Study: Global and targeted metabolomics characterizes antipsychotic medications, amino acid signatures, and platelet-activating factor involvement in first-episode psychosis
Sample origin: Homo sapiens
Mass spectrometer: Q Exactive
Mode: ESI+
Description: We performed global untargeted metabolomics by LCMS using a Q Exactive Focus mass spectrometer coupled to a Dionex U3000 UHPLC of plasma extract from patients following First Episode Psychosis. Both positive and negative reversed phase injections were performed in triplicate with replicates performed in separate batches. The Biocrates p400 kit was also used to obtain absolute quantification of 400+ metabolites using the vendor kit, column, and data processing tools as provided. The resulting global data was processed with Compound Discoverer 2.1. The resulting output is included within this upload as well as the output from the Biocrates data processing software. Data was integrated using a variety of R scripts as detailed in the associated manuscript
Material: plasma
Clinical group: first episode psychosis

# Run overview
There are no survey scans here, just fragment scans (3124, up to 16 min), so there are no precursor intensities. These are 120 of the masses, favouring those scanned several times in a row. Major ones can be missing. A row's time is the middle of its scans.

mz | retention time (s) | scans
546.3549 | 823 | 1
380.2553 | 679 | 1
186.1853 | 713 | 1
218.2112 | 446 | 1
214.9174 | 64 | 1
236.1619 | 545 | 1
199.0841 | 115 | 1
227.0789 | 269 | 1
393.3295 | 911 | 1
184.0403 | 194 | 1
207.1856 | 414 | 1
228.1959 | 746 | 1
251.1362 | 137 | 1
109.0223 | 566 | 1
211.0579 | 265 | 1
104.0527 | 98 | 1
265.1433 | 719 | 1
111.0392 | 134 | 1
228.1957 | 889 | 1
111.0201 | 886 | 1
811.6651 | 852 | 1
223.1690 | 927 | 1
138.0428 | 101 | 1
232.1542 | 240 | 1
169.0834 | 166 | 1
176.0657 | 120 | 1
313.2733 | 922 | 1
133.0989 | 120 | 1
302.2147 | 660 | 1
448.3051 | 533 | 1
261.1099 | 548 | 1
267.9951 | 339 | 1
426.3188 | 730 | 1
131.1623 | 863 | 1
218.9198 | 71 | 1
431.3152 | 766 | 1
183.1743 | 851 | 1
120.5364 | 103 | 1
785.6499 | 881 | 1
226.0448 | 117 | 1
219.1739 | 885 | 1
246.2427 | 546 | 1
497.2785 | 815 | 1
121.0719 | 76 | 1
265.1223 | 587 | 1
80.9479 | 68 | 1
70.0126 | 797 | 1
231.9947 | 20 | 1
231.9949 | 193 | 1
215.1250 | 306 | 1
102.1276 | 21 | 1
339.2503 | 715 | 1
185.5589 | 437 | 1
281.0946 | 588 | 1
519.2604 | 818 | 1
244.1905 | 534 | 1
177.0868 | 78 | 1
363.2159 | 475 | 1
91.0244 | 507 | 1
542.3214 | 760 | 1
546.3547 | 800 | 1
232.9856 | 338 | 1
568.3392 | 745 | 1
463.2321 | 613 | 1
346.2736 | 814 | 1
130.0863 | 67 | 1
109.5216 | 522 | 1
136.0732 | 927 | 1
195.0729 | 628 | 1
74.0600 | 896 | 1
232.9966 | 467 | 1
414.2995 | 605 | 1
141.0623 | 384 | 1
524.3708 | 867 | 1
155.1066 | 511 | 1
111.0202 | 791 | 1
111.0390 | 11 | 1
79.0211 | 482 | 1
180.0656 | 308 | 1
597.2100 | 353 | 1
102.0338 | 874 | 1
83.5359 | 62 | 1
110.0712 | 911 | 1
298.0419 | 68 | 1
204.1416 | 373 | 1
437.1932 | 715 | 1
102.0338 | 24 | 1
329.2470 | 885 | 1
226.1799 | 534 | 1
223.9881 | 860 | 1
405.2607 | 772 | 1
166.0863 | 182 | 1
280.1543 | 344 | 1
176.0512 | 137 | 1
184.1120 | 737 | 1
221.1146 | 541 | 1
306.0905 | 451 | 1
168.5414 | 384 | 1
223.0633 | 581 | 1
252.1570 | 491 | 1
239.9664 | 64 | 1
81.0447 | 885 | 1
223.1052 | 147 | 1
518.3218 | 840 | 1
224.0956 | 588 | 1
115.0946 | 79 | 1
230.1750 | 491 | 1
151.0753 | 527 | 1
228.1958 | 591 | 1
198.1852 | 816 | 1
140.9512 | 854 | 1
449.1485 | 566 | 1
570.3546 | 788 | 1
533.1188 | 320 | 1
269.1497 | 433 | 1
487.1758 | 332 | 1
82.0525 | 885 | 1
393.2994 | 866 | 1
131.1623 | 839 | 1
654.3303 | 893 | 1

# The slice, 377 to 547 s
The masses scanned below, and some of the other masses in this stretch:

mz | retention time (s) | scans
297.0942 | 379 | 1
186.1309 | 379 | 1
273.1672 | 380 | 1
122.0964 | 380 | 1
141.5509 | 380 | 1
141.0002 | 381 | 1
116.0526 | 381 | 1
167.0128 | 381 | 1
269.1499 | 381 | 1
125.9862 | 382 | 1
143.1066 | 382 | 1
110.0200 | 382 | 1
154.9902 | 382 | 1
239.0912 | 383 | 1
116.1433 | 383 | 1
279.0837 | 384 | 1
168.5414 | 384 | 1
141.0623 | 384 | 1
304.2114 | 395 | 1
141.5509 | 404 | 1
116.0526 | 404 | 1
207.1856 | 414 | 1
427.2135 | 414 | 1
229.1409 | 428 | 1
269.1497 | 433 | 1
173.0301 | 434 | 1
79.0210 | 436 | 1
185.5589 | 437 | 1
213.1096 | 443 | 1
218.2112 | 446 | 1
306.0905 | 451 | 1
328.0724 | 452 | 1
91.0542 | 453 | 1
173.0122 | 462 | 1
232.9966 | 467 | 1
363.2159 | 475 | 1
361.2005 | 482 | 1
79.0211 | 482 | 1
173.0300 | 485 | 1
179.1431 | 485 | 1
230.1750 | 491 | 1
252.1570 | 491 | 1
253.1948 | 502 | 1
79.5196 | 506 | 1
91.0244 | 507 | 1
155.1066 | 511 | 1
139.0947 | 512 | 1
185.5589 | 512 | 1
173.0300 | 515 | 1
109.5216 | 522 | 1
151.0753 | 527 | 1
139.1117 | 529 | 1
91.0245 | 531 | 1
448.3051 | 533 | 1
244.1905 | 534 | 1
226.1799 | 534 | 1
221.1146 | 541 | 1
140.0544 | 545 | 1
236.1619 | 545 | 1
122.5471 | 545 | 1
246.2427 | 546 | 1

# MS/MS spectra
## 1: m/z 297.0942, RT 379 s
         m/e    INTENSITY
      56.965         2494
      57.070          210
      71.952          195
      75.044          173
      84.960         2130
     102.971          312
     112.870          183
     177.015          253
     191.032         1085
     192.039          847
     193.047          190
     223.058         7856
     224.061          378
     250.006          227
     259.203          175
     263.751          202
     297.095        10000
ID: Best ion formula, uncertain: C12H18NaO7+. Estimated probability 0.74.
Peak formulas, by exact mass: 191.032 = C8H8NaO4+ (C4H10O3 lost); 192.039 = C8H9NaO4+•; 223.058 = C9H12NaO5+ (C3H6O2 lost); 297.095 = C12H18NaO7+ (precursor)

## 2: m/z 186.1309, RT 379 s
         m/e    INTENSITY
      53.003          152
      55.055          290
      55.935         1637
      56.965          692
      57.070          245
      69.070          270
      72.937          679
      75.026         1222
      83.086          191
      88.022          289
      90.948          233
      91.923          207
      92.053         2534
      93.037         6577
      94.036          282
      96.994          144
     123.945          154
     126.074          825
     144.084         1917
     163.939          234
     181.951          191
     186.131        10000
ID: Best ion formula, uncertain: C10H20NS+. Another ion of the same compound would help confirm this.

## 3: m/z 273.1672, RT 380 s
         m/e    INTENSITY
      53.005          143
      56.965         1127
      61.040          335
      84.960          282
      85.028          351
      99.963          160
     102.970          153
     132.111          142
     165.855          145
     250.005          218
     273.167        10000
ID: The ion is C12H26NaO5+. Another ion of the same compound would help confirm this.

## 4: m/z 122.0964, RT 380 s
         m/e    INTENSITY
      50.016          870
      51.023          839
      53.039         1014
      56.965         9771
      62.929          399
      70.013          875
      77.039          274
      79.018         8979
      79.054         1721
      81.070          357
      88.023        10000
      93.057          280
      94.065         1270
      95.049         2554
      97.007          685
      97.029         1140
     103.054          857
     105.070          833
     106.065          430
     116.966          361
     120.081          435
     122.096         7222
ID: The ion is C8H12N+. A better scan would help confirm this. Much of the strong signal is not assigned to this ion.

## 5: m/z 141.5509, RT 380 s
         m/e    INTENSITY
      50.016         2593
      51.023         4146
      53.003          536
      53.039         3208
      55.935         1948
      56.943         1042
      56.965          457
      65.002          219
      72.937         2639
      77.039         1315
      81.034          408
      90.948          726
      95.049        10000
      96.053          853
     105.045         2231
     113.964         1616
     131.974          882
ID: No formula scored well. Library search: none.

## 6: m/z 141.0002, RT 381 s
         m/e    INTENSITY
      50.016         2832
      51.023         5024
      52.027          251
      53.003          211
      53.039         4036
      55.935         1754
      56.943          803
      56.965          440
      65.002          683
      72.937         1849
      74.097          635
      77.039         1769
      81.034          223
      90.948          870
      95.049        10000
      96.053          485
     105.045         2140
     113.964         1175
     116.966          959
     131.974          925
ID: The ion is C6H5O2S+. Much of the strong signal is not assigned to this ion.

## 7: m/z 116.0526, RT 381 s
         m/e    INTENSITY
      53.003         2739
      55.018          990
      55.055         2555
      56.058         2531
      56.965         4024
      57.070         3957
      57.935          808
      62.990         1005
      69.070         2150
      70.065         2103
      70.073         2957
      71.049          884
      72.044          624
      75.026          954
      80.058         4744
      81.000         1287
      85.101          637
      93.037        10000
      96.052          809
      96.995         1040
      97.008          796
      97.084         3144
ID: Best ion formula, uncertain: C5H10NS+. The call may need more than this one scan.

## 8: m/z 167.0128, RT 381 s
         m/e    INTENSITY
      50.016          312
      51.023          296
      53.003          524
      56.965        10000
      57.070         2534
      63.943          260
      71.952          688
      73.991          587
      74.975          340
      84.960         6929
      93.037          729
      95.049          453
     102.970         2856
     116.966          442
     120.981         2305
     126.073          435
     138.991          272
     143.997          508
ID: Reads as inorganic or metal-containing ion. Estimated probability 0.80.

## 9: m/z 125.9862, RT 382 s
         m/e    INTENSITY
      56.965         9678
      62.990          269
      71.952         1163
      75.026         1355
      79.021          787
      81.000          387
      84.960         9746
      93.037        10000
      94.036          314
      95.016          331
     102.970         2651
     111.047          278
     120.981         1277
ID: Reads as inorganic or metal-containing ion. Estimated probability 0.80.

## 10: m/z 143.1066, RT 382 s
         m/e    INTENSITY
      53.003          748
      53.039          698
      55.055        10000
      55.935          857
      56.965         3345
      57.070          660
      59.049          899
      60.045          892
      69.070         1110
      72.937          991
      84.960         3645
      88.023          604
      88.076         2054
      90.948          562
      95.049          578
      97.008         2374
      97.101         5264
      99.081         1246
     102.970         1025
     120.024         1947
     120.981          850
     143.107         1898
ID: C8H15O2+; most likely C8H14O2 as [M+H]+. No structure assigned. Estimated probability 0.73.
Peak formulas, by exact mass: 53.003 = C3HO+; 53.039 = C4H5+ (C4H10O2 lost); 55.055 = C4H7+ (C4H8O2 lost); 57.070 = C4H9+ (C4H6O2 lost); 59.049 = C3H7O+ (C5H8O lost); 69.070 = C5H9+ (C3H6O2 lost); 95.049 = C6H7O+; 97.101 = C7H13+ (CH2O2 lost); 99.081 = C6H11O+ (C2H4O lost); 143.107 = C8H15O2+ (precursor)
Structure candidates for C8H14O2 [M+H]+, most likely first: Cyclohexyl acetate, CC(=O)OC1CCCCC1, p=9%; Cyclohexylacetic acid, O=C(O)CC1CCCCC1, p=3%; 3-Hexenyl acetate, CCC=CCCOC(C)=O, p=3%; not listed, p=85%

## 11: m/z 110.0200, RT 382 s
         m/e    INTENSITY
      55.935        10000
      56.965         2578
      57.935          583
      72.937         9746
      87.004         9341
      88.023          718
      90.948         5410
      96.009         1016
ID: Reads as inorganic or metal-containing ion. Estimated probability 0.80.

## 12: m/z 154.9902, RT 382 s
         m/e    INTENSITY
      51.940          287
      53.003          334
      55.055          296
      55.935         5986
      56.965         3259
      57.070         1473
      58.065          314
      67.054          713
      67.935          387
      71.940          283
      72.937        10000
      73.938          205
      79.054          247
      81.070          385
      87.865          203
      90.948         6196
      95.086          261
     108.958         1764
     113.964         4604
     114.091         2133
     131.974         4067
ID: Reads as inorganic or metal-containing ion. Estimated probability 0.80.

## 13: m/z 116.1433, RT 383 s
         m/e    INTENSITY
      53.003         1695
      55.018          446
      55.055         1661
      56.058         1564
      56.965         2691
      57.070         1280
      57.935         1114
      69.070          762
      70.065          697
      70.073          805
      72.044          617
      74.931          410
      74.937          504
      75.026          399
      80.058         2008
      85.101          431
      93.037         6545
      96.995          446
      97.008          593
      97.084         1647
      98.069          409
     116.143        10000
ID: Mass differences fit C3H9N to 57.070. By mass alone: 85.101 C6H13+, 57.070 C4H9+. No formula scored well. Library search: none.

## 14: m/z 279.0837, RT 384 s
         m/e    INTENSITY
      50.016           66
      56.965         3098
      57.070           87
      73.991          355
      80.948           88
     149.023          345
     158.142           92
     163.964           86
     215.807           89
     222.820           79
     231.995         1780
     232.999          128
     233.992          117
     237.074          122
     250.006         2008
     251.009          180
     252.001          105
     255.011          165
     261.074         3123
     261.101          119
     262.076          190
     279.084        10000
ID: Probably not a sample metabolite as such: calcium adduct ion, CaC12H19N2OS+. Estimated probability 0.59.

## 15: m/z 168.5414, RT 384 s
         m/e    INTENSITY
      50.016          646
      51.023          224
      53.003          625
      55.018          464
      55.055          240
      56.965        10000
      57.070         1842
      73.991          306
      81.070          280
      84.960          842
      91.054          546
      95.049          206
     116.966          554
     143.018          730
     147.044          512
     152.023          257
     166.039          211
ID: No formula scored well. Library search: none.

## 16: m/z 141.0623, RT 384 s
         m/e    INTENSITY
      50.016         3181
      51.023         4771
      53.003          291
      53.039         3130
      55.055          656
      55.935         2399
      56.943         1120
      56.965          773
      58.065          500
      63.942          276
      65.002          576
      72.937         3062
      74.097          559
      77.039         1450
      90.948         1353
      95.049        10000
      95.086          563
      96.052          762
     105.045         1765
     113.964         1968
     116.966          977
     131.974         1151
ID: By mass alone: 95.086 C7H11+. No formula scored well. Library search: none.

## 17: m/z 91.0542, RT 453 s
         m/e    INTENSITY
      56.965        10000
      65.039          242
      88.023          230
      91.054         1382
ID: Best ion formula, uncertain: C7H7+. May be an in-source fragment. Much of the strong signal is not assigned to this ion.

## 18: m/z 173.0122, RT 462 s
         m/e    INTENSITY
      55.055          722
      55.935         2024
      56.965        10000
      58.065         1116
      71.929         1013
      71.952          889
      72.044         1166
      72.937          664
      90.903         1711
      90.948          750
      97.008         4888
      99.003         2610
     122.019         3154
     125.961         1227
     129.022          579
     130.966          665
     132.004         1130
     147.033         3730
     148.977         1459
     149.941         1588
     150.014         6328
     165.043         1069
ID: By mass alone: 72.044 C3H6NO+. No formula scored well. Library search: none.

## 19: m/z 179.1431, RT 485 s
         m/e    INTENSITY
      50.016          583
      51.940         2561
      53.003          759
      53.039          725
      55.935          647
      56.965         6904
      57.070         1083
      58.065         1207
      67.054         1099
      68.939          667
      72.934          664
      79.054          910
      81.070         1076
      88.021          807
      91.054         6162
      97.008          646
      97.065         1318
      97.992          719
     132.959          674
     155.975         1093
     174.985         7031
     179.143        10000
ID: C12H19O+; most likely C12H18O as [M+H]+. No structure assigned.

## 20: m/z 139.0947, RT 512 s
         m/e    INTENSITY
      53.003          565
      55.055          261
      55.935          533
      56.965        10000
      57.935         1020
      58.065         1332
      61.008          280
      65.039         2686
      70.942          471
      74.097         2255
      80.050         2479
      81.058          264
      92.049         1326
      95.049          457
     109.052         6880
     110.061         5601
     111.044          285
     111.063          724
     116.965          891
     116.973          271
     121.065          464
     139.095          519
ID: The ion is C8H12NO+. The selected precursor is its M+1 isotope peak. Estimated probability 0.92.

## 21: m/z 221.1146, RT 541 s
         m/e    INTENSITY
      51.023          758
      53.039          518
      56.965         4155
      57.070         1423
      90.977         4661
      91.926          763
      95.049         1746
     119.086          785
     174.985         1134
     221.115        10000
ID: By mass alone: 57.070 C4H9+, 53.039 C4H5+, 51.023 C4H3+. No formula scored well. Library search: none.

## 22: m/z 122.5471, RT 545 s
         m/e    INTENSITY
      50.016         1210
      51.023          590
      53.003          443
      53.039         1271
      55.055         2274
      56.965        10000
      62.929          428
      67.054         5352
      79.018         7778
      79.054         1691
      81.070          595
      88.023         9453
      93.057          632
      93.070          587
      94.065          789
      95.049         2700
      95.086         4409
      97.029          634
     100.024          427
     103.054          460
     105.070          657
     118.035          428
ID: No formula scored well. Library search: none.

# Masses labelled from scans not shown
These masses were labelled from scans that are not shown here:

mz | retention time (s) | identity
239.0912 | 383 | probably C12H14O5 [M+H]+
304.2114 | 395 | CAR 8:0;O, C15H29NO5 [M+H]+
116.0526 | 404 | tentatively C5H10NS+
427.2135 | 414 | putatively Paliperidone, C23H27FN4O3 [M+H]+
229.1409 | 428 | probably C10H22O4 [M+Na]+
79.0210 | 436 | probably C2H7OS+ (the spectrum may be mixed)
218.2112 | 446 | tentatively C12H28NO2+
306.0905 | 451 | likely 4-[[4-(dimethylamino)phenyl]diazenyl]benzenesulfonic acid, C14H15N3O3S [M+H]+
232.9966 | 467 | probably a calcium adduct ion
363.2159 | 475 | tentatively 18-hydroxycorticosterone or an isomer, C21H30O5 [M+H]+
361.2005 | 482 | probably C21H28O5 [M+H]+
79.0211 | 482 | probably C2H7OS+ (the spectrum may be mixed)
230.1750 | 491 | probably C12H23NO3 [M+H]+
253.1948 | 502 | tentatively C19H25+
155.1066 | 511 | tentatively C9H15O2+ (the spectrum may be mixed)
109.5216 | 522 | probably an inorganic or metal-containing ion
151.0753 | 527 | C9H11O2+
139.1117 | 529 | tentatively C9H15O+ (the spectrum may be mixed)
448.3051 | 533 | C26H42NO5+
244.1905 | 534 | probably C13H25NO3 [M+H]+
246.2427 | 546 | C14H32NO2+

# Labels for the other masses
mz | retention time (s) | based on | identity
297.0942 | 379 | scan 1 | tentatively C12H18NaO7+
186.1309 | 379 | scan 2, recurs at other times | tentatively C10H20NS+ (perhaps background, or a peak's tail)
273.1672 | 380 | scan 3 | probably C12H26NaO5+
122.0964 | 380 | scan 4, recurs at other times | probably C8H12N+ (the spectrum may be mixed) (perhaps background, or a peak's tail)
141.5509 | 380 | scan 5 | unknown
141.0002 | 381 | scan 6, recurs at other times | probably C6H5O2S+ (the spectrum may be mixed) (perhaps background, or a peak's tail)
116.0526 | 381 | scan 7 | tentatively C5H10NS+
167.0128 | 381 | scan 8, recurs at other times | probably an inorganic or metal-containing ion (perhaps background, or a peak's tail)
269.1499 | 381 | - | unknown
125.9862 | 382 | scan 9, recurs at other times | probably an inorganic or metal-containing ion (perhaps background, or a peak's tail)
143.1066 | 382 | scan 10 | probably C8H14O2 [M+H]+
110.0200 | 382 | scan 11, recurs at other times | probably an inorganic or metal-containing ion (perhaps background, or a peak's tail)
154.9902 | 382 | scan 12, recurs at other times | probably an inorganic or metal-containing ion (perhaps background, or a peak's tail)
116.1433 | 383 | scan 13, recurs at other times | unknown (perhaps background, or a peak's tail)
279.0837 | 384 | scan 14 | probably a calcium adduct ion
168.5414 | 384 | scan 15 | unknown
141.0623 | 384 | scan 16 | unknown
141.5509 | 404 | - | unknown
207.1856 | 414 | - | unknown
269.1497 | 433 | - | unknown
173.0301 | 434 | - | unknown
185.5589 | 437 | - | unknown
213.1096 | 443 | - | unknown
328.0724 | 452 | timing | probably [M+Na]+ of the molecule that gives 306.0905 (C14H15N3O3S)
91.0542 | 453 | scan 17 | tentatively C7H7+ (the spectrum may be mixed)
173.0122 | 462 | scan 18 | unknown
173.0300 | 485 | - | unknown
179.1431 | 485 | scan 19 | probably C12H18O [M+H]+
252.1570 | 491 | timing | probably [M+Na]+ of the molecule that gives 230.1750 (C12H23NO3)
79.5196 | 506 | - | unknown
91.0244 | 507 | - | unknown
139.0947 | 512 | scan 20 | perhaps an isotope peak of C8H12NO+
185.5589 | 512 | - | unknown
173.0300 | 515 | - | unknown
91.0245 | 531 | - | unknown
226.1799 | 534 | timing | probably [M+H-H2O]+ of the molecule that gives 244.1905 (C13H25NO3)
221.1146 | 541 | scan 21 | unknown
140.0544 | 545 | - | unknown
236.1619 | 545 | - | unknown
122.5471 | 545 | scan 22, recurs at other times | unknown (perhaps background, or a peak's tail)

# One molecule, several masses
- At 451 s, 2 masses probably come from one molecule, likely 4-[[4-(dimethylamino)phenyl]diazenyl]benzenesulfonic acid (C14H15N3O3S): 306.0905 [M+H]+ and 328.0724 [M+Na]+.
- At 491 s, 2 masses probably come from one molecule, C12H23NO3: 230.1750 [M+H]+ and 252.1570 [M+Na]+.
- At 534 s, 2 masses probably come from one molecule, C13H25NO3: 244.1905 [M+H]+ and 226.1799 [M+H-H2O]+.